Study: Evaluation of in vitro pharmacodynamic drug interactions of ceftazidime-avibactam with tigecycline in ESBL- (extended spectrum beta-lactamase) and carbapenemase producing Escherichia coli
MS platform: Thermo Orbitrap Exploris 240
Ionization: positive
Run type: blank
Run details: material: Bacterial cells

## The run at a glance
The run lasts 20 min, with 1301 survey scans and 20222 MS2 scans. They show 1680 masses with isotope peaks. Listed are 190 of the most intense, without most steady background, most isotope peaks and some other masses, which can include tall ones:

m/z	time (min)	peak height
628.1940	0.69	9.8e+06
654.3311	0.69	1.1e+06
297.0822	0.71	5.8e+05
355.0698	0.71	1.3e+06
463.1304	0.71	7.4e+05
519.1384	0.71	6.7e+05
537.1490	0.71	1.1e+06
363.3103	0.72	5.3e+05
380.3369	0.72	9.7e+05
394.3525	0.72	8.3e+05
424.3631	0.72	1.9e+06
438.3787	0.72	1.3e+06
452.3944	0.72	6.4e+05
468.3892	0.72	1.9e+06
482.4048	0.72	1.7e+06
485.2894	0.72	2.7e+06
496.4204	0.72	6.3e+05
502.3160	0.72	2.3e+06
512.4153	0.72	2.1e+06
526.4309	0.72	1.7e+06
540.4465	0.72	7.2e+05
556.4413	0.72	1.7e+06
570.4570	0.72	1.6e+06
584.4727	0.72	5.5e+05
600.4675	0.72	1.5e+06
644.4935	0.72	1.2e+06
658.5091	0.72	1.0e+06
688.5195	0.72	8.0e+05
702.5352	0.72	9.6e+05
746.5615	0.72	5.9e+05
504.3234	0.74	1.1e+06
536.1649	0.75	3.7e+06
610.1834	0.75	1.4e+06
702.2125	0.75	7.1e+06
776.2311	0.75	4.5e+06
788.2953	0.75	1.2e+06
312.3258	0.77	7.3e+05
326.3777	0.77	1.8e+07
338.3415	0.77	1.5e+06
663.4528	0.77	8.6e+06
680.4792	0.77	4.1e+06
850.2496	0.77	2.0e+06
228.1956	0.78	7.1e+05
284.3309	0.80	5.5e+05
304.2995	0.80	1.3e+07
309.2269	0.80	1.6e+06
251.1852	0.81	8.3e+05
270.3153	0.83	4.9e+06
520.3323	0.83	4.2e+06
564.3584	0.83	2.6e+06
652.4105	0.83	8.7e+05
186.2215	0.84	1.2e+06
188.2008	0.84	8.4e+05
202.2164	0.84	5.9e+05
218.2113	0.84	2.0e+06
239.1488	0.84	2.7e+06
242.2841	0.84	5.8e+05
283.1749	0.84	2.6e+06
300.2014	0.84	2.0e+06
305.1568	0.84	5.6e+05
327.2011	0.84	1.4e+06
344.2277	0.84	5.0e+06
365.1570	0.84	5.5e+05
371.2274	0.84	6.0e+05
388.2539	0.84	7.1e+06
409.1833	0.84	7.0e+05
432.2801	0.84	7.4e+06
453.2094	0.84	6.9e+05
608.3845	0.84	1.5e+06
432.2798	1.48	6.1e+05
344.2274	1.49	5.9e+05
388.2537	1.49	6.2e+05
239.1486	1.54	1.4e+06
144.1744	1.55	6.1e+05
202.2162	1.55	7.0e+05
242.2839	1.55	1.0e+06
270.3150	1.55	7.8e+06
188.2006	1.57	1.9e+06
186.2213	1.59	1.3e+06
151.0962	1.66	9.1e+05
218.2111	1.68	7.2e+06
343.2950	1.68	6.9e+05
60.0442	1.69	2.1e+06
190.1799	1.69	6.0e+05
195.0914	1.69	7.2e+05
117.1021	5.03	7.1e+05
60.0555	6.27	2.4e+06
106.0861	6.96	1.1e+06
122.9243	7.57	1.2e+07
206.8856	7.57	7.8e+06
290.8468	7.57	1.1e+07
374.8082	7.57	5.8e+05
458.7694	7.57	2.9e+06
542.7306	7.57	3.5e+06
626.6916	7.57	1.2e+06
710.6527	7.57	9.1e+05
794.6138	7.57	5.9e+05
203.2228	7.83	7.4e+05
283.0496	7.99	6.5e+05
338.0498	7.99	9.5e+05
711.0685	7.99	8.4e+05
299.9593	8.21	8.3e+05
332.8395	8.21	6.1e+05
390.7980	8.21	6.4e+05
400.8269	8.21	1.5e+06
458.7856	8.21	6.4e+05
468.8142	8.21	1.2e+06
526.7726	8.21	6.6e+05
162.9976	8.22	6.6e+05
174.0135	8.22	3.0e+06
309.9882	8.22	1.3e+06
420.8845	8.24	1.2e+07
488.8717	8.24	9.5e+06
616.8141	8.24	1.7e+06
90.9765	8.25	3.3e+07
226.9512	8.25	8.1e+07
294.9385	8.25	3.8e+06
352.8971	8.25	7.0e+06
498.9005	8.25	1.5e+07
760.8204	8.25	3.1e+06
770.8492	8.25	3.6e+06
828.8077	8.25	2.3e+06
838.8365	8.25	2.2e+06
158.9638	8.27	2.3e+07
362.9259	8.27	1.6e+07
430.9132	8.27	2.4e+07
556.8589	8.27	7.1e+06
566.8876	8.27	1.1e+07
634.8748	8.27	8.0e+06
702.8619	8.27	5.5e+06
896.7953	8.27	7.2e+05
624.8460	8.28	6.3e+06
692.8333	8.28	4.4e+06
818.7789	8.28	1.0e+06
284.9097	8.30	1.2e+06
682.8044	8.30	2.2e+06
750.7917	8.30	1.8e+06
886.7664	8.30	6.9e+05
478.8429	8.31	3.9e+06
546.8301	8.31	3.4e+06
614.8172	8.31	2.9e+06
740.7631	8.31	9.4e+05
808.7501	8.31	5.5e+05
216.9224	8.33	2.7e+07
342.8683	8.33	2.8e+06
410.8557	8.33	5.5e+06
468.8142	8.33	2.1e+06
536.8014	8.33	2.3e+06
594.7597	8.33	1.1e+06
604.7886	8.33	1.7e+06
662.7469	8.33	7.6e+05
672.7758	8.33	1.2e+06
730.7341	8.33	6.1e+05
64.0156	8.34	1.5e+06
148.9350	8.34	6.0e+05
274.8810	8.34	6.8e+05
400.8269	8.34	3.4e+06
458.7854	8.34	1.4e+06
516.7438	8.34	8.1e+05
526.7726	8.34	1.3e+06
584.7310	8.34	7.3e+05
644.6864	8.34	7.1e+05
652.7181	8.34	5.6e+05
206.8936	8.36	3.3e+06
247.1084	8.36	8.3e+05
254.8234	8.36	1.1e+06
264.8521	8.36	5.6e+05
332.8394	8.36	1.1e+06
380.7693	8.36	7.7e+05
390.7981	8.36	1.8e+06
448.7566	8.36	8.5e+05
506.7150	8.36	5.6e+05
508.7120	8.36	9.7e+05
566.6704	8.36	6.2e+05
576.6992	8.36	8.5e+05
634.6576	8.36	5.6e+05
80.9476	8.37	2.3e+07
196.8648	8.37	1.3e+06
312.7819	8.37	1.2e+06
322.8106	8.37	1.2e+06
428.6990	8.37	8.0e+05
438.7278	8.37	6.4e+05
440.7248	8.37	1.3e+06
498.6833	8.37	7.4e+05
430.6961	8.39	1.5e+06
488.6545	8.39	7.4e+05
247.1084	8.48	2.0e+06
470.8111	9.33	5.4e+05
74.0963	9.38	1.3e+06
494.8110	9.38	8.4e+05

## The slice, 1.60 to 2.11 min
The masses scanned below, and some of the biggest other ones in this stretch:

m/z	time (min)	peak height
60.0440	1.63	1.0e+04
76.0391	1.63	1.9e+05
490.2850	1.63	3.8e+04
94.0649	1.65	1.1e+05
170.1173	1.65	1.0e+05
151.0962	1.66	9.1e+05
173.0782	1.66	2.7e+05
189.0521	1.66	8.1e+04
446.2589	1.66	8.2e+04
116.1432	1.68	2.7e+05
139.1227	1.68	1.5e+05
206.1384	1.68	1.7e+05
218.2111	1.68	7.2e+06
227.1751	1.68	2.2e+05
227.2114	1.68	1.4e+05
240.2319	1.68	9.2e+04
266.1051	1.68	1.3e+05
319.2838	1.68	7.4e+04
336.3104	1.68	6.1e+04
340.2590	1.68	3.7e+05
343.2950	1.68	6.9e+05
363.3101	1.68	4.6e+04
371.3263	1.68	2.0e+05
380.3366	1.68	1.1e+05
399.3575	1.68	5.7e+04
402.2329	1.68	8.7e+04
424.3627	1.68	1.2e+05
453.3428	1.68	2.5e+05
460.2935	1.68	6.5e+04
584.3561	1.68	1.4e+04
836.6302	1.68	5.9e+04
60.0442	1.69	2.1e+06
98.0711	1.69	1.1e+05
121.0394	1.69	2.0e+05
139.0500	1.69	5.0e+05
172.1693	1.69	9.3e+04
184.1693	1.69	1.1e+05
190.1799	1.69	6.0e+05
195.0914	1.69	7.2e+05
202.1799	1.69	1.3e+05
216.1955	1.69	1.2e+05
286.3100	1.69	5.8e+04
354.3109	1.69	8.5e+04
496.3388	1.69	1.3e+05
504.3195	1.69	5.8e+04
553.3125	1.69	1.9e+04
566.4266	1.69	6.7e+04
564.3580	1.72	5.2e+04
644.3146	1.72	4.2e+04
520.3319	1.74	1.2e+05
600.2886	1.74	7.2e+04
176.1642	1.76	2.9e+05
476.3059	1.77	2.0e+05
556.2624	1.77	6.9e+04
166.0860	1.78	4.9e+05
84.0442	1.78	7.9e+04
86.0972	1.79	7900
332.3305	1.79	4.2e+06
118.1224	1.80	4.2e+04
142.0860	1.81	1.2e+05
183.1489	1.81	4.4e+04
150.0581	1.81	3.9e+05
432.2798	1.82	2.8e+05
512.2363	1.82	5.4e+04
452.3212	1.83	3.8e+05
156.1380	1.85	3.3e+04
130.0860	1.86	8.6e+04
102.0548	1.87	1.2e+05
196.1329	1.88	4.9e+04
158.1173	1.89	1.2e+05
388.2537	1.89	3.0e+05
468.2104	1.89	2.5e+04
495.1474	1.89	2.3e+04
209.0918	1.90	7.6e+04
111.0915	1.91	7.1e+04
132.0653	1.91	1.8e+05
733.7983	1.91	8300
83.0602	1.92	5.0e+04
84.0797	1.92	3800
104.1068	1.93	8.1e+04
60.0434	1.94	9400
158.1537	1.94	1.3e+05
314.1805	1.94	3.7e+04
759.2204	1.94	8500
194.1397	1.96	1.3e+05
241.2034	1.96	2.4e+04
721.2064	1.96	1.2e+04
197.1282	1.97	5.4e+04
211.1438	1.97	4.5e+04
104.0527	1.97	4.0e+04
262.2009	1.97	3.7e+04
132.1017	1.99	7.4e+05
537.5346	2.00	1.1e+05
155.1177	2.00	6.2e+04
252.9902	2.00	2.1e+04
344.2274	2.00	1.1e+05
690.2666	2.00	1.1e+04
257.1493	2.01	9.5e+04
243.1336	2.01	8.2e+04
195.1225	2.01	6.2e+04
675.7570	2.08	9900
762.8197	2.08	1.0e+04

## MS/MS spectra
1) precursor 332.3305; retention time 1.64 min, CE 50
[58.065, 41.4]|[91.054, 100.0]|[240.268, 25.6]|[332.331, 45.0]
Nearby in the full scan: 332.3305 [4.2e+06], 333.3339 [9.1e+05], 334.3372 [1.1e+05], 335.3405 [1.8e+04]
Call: [M]+ of C23H42N: Benzyl-dimethyl-tetradecylammonium, CCCCCCCCCCCCCC[N+](C)(C)Cc1ccccc1, or an isomer much like it. Estimated probability 0.97. Likely class: Benzene and substituted derivatives.
Peaks: m/z 332.331 C23H42N+ precursor; m/z 240.268 C16H34N+; m/z 91.054 C7H7+; m/z 58.065 C3H8N+

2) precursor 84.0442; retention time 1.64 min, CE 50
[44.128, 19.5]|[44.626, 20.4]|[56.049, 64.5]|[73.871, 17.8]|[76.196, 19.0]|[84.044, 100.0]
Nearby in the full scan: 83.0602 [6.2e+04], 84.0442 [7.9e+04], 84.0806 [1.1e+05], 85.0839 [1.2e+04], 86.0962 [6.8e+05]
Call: The ion is C4H6NO+. A better scan would help confirm this. The spectrum may be mixed.

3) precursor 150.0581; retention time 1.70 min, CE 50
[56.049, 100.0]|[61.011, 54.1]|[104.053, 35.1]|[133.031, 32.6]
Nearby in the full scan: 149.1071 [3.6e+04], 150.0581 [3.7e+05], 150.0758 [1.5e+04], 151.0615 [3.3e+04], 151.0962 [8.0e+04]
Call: [M+H]+ of C5H11NO2S: Methionine, CSCCC(N)C(=O)O. Estimated probability 0.91.
Possible structures for C5H11NO2S [M+H]+ (probability): Methionine, CSCCC(N)C(=O)O, p=0.91; something else, p=0.09
Peaks: m/z 133.031 C5H9O2S+; m/z 104.053 C4H10NS+; m/z 61.011 C2H5S+; m/z 56.049 C3H6N+

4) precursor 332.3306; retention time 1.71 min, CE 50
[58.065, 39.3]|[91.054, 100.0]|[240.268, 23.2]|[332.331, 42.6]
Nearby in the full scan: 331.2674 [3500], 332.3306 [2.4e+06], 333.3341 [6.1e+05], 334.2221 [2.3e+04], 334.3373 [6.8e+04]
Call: The ion is C23H42N+. Estimated probability 1.00.
Peaks: m/z 332.331 C23H42N+ precursor; m/z 240.268 C16H34N+; m/z 91.054 C7H7+; m/z 58.065 C3H8N+

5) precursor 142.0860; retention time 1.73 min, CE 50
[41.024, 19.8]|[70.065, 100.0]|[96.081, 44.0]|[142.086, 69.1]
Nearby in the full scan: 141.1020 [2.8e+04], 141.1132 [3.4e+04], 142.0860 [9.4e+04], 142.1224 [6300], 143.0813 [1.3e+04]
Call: The ion is C7H12NO2+. Estimated probability 0.99.
Peaks: m/z 142.086 C7H12NO2+ precursor; m/z 96.081 C6H10N+; m/z 70.065 C4H8N+

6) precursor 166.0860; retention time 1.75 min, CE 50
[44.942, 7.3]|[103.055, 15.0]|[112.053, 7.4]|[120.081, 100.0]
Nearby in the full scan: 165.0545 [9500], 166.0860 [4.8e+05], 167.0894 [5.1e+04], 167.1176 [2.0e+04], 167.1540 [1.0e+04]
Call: Likely formula C9H11NO2 ([M+H]+, ion C9H12NO2+). Estimated probability 0.95.
Possible structures for C9H11NO2 [M+H]+ (probability): Phenylalanine, NC(Cc1ccccc1)C(=O)O, p=0.26; Atrolactamide, CC(O)(C(N)=O)c1ccccc1, p=0.03; something else, p=0.71
Peaks: m/z 120.081 C8H10N+; m/z 103.055 C8H7+

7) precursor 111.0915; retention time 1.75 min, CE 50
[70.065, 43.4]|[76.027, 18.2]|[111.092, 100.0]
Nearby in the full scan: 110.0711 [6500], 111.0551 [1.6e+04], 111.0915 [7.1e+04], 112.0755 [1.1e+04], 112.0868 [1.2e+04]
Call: Tentative composition C6H11N2+. May be an in-source fragment. Estimated probability 0.87.
Peaks: m/z 111.092 C6H11N2+ precursor; m/z 70.065 C4H8N+

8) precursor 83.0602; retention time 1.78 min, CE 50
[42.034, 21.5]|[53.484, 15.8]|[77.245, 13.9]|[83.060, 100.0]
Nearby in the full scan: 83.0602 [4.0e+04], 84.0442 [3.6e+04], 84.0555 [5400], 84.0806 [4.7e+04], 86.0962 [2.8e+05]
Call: The ion is C4H7N2+. A better scan would help confirm this.

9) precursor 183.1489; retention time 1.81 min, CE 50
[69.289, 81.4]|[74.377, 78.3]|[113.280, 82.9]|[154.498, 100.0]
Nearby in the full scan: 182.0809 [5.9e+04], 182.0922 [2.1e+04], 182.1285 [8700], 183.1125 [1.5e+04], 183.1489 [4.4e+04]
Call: Tentative composition C10H19N2O+. May be an in-source fragment. Much of the strong signal is not assigned to this ion.

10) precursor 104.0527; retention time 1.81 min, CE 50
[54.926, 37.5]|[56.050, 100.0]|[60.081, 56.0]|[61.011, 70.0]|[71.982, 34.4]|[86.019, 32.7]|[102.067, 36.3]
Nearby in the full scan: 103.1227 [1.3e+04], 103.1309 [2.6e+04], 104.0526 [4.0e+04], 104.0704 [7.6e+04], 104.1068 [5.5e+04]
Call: Likely formula C4H9NS ([M+H]+, ion C4H10NS+). Estimated probability 0.82. The spectrum may be mixed.
Peaks: m/z 61.011 C2H5S+; m/z 60.081 C3H10N+; m/z 56.050 C3H6N+

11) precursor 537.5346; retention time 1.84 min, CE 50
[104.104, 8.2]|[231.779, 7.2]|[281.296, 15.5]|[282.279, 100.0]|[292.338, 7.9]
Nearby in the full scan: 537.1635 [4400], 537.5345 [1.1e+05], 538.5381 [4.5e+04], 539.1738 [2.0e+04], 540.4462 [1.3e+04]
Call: The ion is C34H69N2O2+. Estimated probability 0.98.
Possible structures for C34H68N2O2 [M+H]+ (probability): N-[2-(hexadecanoylamino)ethyl]hexadecanamide, CCCCCCCCCCCCCCCC(=O)NCCNC(=O)CCCCCCCCCCCCCCC, p=0.21; 2-hexyl-N-[2-(2-hexyldecanoylamino)ethyl]decanamide, CCCCCCCCC(CCCCCC)C(=O)NCCNC(=O)C(CCCCCC)CCCCCCCC, p=0.04; something else, p=0.75
Peaks: m/z 282.279 C18H36NO+; m/z 281.296 C18H37N2+

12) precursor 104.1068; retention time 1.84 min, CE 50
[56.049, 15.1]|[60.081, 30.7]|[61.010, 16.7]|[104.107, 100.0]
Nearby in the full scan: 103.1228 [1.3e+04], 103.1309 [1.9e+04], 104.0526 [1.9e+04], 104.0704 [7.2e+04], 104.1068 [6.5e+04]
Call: [M]+ of C5H14NO; best candidate, uncertain: Choline, C[N+](C)(C)CCO. Estimated probability 0.54. Likely class: Organonitrogen compounds. The spectrum may be mixed.
Possible structures for C5H14NO [M]+ (probability): Choline, C[N+](C)(C)CCO, p=0.54; something else, p=0.46
Peaks: m/z 104.107 C5H14NO+ precursor; m/z 60.081 C3H10N+; m/z 56.049 C3H6N+

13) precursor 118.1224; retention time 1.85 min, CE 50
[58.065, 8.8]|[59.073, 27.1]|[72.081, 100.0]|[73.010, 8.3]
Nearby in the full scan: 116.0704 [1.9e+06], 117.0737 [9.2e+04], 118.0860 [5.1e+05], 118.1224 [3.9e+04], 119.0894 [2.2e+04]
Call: The ion is C6H16NO+. Estimated probability 1.00. Likely class: Organonitrogen compounds.
Possible structures for C6H16NO [M]+ (probability): 2-methylcholine, CC(O)C[N+](C)(C)C, p=0.10; something else, p=0.90
Peaks: m/z 72.081 C4H10N+; m/z 58.065 C3H8N+

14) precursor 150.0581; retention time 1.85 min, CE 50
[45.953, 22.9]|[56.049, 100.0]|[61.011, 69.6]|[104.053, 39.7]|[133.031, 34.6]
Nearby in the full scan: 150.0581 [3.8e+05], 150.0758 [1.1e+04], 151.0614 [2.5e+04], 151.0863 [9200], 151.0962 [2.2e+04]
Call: Likely formula C5H11NO2S ([M+H]+, ion C5H12NO2S+). Estimated probability 0.83.
Possible structures for C5H11NO2S [M+H]+ (probability): Methionine, CSCCC(N)C(=O)O, p=0.32; something else, p=0.68
Peaks: m/z 133.031 C5H9O2S+; m/z 104.053 C4H10NS+; m/z 61.011 C2H5S+; m/z 56.049 C3H6N+

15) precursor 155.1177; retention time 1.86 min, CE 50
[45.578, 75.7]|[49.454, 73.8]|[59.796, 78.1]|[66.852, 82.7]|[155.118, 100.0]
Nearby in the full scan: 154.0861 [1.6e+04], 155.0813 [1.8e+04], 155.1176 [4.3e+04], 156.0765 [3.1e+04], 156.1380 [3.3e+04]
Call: The ion is C8H15N2O+. A better scan would help confirm this. Much of the strong signal is not assigned to this ion.

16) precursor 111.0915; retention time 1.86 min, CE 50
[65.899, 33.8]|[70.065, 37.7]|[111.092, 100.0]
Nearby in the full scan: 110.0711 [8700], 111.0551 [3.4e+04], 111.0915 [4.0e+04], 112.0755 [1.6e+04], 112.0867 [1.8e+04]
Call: The ion is C6H11N2+. May be an in-source fragment. Estimated probability 0.92.
Peaks: m/z 111.092 C6H11N2+ precursor; m/z 70.065 C4H8N+

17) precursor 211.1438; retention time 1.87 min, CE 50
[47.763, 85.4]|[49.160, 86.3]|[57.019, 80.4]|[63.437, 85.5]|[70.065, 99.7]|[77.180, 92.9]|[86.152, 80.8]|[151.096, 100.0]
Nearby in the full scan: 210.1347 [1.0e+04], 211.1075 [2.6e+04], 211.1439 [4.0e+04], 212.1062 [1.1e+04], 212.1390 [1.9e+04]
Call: Tentative composition C11H19N2O2+. Much of the strong signal is not assigned to this ion.

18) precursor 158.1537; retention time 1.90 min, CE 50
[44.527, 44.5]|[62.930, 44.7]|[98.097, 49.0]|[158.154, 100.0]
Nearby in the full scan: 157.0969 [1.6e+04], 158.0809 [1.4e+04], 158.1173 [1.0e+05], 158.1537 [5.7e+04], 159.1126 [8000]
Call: The ion is C9H20NO+. A better scan would help confirm this. The spectrum may be mixed.

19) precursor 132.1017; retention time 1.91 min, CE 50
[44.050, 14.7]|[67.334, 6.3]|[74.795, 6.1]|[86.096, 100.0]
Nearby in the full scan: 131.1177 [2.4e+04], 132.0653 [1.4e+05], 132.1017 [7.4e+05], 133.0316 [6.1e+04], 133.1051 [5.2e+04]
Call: Likely Leucine, CC(C)CC(N)C(=O)O or a close isomer (C6H13NO2, [M+H]+). Estimated probability 0.78. Likely class: Carboxylic acids and derivatives. A better scan would help confirm this.
Peaks: m/z 86.096 C5H12N+; m/z 44.050 C2H6N+

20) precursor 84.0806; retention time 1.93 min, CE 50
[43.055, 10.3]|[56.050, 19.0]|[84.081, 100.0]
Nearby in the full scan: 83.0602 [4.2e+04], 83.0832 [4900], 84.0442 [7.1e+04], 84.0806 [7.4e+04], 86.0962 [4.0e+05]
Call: The ion is C5H10N+. A better scan would help confirm this. Estimated probability 0.97. The spectrum may be mixed.
Peaks: m/z 84.081 C5H10N+ precursor; m/z 56.050 C3H6N+; m/z 43.055 C3H7+

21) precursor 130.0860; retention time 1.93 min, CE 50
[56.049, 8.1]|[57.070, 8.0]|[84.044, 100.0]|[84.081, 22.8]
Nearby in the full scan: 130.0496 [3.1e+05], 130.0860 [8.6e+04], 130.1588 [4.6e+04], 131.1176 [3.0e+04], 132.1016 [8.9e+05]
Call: [M+H]+ of C6H11NO2; best candidate, uncertain: Pipecolic acid, O=C(O)C1CCCCN1. Estimated probability 0.65. Likely class: Carboxylic acids and derivatives. The spectrum may be mixed.
Possible structures for C6H11NO2 [M+H]+ (probability): Pipecolic acid, O=C(O)C1CCCCN1, p=0.65; something else, p=0.35
Peaks: m/z 84.081 C5H10N+; m/z 84.044 C4H6NO+; m/z 57.070 C4H9+; m/z 56.049 C3H6N+

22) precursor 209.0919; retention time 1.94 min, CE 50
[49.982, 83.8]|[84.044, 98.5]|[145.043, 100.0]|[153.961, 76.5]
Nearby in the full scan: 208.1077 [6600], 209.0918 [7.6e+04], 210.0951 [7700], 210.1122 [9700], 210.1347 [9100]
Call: The ion is C10H13N2O3+. A better scan would help confirm this. Much of the strong signal is not assigned to this ion.

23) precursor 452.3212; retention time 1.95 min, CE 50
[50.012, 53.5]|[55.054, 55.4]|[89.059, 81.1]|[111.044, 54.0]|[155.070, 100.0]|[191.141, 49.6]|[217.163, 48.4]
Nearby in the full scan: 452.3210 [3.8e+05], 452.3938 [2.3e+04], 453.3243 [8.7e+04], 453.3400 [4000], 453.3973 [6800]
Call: Likely Bis[2-(2-butoxyethoxy)ethyl] hexandioate, CCCCOCCOCCOC(=O)CCCCC(=O)OCCOCCOCCCC or a close isomer (C22H42O8, [M+NH4]+). Estimated probability 0.82.
Possible structures for C22H42O8 [M+NH4]+ (probability): Bis[2-(2-butoxyethoxy)ethyl] hexandioate, CCCCOCCOCCOC(=O)CCCCC(=O)OCCOCCOCCCC, p=0.27; bis[2-[2-(2-methylpropoxy)ethoxy]ethyl] hexanedioate, CC(C)COCCOCCOC(=O)CCCCC(=O)OCCOCCOCC(C)C, p=0.04; something else, p=0.69
Peaks: m/z 155.070 C8H11O3+; m/z 111.044 C6H7O2+; m/z 89.059 C4H9O2+; m/z 55.054 C4H7+

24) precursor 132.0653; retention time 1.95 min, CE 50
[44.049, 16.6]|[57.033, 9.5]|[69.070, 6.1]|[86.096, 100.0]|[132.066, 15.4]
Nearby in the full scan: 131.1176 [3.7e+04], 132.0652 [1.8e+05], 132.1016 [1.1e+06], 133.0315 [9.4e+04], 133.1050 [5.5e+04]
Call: The ion is C5H10NO3+. Much of the strong signal is not assigned to this ion. The spectrum may be mixed.

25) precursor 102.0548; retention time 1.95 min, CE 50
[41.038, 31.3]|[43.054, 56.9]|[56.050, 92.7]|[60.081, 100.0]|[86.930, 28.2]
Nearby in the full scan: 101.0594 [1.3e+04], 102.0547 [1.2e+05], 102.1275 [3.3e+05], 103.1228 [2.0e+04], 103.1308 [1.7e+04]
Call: Likely formula C4H7NO2 ([M+H]+, ion C4H8NO2+). Estimated probability 0.75. The spectrum may be mixed.
Peaks: m/z 56.050 C3H6N+; m/z 43.054 C3H7+; m/z 41.038 C3H5+

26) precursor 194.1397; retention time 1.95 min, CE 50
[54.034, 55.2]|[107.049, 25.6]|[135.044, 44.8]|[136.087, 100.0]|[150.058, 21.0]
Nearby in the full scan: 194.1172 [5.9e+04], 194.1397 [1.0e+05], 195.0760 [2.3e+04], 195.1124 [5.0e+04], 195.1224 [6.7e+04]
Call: Likely formula C9H15N5 ([M+H]+, ion C9H16N5+). Estimated probability 0.86.
Peaks: m/z 136.087 C7H10N3+; m/z 107.049 C5H5N3+•; m/z 54.034 C3H4N+

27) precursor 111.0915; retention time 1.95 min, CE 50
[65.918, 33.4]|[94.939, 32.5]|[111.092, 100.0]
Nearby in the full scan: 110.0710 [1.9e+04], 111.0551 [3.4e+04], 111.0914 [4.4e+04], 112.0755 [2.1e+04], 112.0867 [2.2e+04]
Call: Tentative composition C6H11N2+. This ion alone may not settle the call.

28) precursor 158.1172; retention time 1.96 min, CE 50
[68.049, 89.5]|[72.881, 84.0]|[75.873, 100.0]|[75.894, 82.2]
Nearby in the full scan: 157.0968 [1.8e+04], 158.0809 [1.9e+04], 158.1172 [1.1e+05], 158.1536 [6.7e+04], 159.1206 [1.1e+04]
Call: Tentative composition C8H16NO2+. Much of the strong signal is not assigned to this ion.

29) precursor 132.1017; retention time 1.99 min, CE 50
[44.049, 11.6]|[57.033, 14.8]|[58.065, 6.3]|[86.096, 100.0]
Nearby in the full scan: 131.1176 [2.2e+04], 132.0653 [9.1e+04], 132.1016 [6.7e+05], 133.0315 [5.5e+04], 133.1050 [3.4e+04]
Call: Likely Leucine, CC(C)CC(N)C(=O)O or a close isomer (C6H13NO2, [M+H]+). Estimated probability 0.82. Likely class: Carboxylic acids and derivatives.
Peaks: m/z 86.096 C5H12N+; m/z 58.065 C3H8N+; m/z 57.033 C3H5O+; m/z 44.049 C2H6N+

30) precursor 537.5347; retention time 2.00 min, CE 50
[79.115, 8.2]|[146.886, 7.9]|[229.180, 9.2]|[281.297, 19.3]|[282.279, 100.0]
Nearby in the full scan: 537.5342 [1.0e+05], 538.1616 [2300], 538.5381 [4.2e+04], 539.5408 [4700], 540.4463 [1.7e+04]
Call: The ion is C34H69N2O2+. Estimated probability 0.98.
Peaks: m/z 282.279 C18H36NO+

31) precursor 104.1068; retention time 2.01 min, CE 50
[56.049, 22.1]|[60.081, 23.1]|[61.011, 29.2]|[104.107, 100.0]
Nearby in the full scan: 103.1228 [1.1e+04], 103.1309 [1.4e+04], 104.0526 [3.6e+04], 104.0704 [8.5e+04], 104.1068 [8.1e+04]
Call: [M]+ of C5H14NO; best candidate, uncertain: Choline, C[N+](C)(C)CCO. Estimated probability 0.54. Likely class: Organonitrogen compounds. The spectrum may be mixed.
Possible structures for C5H14NO [M]+ (probability): Choline, C[N+](C)(C)CCO, p=0.54; something else, p=0.46
Peaks: m/z 104.107 C5H14NO+ precursor; m/z 60.081 C3H10N+; m/z 56.049 C3H6N+

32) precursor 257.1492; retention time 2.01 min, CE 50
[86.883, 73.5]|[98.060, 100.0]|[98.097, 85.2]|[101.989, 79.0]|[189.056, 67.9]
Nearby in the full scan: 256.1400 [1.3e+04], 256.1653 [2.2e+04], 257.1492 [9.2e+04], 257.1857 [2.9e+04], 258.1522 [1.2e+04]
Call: Tentative composition C12H21N2O4+. A better scan would help confirm this. Much of the strong signal is not assigned to this ion.

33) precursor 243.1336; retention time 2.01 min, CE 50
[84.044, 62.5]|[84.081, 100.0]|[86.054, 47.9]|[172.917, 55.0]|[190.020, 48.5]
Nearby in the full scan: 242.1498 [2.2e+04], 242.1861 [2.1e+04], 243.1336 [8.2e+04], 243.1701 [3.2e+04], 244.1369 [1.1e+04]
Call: Tentative composition C11H19N2O4+. Estimated probability 0.86. Likely class: Carboxylic acids and derivatives.
Peaks: m/z 84.081 C5H10N+; m/z 84.044 C4H6NO+

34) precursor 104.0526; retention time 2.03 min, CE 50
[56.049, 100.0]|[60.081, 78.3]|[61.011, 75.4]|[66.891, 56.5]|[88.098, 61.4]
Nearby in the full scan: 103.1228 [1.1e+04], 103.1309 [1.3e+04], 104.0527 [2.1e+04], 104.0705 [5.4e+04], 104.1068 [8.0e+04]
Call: Likely formula C4H9NS ([M+H]+, ion C4H10NS+). Estimated probability 0.88. The spectrum may be mixed.
Peaks: m/z 61.011 C2H5S+; m/z 60.081 C3H10N+; m/z 56.049 C3H6N+

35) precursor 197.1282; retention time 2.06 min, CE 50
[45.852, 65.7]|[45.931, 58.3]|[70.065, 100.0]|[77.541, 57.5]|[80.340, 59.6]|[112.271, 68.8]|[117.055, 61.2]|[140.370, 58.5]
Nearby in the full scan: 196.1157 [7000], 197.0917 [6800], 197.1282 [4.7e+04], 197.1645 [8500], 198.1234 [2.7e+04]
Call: Tentative composition C10H17N2O2+. Much of the strong signal is not assigned to this ion.

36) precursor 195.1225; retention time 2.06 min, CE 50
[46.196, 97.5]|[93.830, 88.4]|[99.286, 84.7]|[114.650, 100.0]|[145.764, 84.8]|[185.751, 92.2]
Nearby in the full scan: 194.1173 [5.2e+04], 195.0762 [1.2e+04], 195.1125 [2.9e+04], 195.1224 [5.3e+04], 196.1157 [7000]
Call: Tentative composition C8H19O5+. A better scan would help confirm this. Much of the strong signal is not assigned to this ion. The spectrum may be mixed.

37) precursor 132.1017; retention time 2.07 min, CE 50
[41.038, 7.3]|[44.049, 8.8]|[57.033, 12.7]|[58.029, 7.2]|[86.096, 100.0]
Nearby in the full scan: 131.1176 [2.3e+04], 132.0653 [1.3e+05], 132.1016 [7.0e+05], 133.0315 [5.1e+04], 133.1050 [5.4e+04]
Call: Likely Leucine, CC(C)CC(N)C(=O)O or a close isomer (C6H13NO2, [M+H]+). Estimated probability 0.83.
Peaks: m/z 86.096 C5H12N+; m/z 58.029 C2H4NO+; m/z 57.033 C3H5O+; m/z 44.049 C2H6N+; m/z 41.038 C3H5+

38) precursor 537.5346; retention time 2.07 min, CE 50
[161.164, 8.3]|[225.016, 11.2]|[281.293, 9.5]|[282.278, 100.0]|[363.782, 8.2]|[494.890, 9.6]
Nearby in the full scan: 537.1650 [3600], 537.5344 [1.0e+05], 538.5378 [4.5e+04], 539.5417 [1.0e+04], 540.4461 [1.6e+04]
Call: The ion is C34H69N2O2+. A better scan would help confirm this.

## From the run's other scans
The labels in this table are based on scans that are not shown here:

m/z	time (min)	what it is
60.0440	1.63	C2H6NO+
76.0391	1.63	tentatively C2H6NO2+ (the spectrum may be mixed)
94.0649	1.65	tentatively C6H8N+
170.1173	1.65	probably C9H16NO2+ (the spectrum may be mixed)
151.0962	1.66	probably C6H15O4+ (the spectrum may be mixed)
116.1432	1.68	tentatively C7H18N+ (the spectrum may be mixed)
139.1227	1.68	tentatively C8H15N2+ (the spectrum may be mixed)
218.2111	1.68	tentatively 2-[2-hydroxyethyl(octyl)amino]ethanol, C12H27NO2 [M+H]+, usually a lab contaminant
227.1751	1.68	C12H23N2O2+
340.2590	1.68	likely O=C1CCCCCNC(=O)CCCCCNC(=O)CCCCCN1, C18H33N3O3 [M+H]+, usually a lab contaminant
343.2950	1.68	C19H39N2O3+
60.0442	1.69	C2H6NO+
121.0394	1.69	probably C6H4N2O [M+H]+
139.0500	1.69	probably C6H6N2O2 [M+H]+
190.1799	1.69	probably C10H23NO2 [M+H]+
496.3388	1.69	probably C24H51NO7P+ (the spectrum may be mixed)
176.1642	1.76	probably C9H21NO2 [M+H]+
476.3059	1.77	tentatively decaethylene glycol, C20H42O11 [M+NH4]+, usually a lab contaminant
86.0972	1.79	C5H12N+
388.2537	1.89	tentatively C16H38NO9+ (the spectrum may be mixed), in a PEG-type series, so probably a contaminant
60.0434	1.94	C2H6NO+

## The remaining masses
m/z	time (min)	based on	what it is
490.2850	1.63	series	probably an ethoxylated polymer, one of a series with steps of C2H4O
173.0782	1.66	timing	probably [M+Na]+ of the molecule that gives 151.0962 (C6H14O4)
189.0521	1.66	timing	probably [M+K]+ of the molecule that gives 151.0962 (C6H14O4)
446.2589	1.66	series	probably an ethoxylated polymer, one of a series with steps of C2H4O
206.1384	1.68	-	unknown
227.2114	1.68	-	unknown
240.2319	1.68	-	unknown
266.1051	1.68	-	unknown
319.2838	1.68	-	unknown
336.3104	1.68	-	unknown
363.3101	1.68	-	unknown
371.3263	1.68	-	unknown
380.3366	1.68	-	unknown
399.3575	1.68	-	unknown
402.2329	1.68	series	probably an ethoxylated polymer, one of a series with steps of C2H4O
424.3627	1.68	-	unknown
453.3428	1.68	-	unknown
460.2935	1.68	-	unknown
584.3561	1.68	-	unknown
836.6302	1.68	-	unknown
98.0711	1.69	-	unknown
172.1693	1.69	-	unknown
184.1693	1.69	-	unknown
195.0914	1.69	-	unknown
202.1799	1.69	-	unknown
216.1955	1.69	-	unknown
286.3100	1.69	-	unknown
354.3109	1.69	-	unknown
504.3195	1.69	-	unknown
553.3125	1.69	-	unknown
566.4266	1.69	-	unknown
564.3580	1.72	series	probably an ethoxylated polymer, one of a series with steps of C2H4O
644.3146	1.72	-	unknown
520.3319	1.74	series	probably an ethoxylated polymer, one of a series with steps of C2H4O
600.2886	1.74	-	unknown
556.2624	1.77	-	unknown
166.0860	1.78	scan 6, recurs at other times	probably C9H11NO2 [M+H]+ (perhaps background, or a peak's tail)
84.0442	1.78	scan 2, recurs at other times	probably C4H6NO+ (the spectrum may be mixed) (perhaps background, or a peak's tail)
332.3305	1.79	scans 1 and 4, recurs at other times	Benzyl-dimethyl-tetradecylammonium or an isomer, C23H42N [M]+, usually a lab contaminant (perhaps background, or a peak's tail)
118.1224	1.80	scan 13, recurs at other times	C6H16NO+ (perhaps background, or a peak's tail)
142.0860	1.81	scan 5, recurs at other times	C7H12NO2+ (perhaps background, or a peak's tail)
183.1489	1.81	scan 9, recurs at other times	tentatively C10H19N2O+ (the spectrum may be mixed) (perhaps background, or a peak's tail)
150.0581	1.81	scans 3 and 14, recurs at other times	Methionine, C5H11NO2S [M+H]+ (perhaps background, or a peak's tail)
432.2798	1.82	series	probably an ethoxylated polymer, one of a series with steps of C2H4O
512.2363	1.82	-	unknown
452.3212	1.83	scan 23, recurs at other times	likely Bis[2-(2-butoxyethoxy)ethyl] hexandioate or an isomer, C22H42O8 [M+NH4]+, usually a lab contaminant (perhaps background, or a peak's tail)
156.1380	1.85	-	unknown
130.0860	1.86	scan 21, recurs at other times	tentatively Pipecolic acid, C6H11NO2 [M+H]+ (the spectrum may be mixed) (perhaps background, or a peak's tail)
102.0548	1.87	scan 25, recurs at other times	probably C4H7NO2 [M+H]+ (the spectrum may be mixed) (perhaps background, or a peak's tail)
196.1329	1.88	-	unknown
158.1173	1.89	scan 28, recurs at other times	tentatively C8H16NO2+ (the spectrum may be mixed) (perhaps background, or a peak's tail)
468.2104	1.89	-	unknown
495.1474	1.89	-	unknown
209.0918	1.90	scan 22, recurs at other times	probably C10H13N2O3+ (the spectrum may be mixed) (perhaps background, or a peak's tail)
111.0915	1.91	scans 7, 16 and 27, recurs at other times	tentatively C6H11N2+ (perhaps background, or a peak's tail)
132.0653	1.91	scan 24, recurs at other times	probably C5H10NO3+ (the spectrum may be mixed) (perhaps background, or a peak's tail)
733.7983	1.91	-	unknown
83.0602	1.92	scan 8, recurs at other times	probably C4H7N2+ (perhaps background, or a peak's tail)
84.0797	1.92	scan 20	probably C5H10N+ (the spectrum may be mixed)
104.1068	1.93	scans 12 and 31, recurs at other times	tentatively Choline, C5H14NO [M]+ (the spectrum may be mixed) (perhaps background, or a peak's tail)
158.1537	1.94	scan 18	probably C9H20NO+ (the spectrum may be mixed)
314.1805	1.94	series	probably an ethoxylated polymer, one of a series with steps of C2H4O
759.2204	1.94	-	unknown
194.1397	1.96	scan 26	probably C9H15N5 [M+H]+
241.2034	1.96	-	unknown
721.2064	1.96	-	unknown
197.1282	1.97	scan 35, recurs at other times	tentatively C10H17N2O2+ (the spectrum may be mixed) (perhaps background, or a peak's tail)
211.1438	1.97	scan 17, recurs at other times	tentatively C11H19N2O2+ (the spectrum may be mixed) (perhaps background, or a peak's tail)
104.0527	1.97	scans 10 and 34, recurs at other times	probably C4H9NS [M+H]+ (the spectrum may be mixed) (perhaps background, or a peak's tail)
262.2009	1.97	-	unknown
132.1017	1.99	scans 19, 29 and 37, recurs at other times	likely Leucine or an isomer, C6H13NO2 [M+H]+ (perhaps background, or a peak's tail)
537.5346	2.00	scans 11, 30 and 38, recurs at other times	C34H69N2O2+ (perhaps background, or a peak's tail)
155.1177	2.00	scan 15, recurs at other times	probably C8H15N2O+ (the spectrum may be mixed) (perhaps background, or a peak's tail)
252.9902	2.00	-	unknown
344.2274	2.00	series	probably an ethoxylated polymer, one of a series with steps of C2H4O
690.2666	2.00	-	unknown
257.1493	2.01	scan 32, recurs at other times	tentatively C12H21N2O4+ (the spectrum may be mixed) (perhaps background, or a peak's tail)
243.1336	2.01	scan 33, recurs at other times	tentatively C11H19N2O4+ (perhaps background, or a peak's tail)
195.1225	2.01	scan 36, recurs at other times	tentatively C8H19O5+ (the spectrum may be mixed) (perhaps background, or a peak's tail)
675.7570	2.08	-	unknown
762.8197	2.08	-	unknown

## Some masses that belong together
- At 1.66 min, 3 masses probably come from one molecule, C6H14O4: 151.0962 [M+H]+, 173.0782 [M+Na]+ and 189.0521 [M+K]+.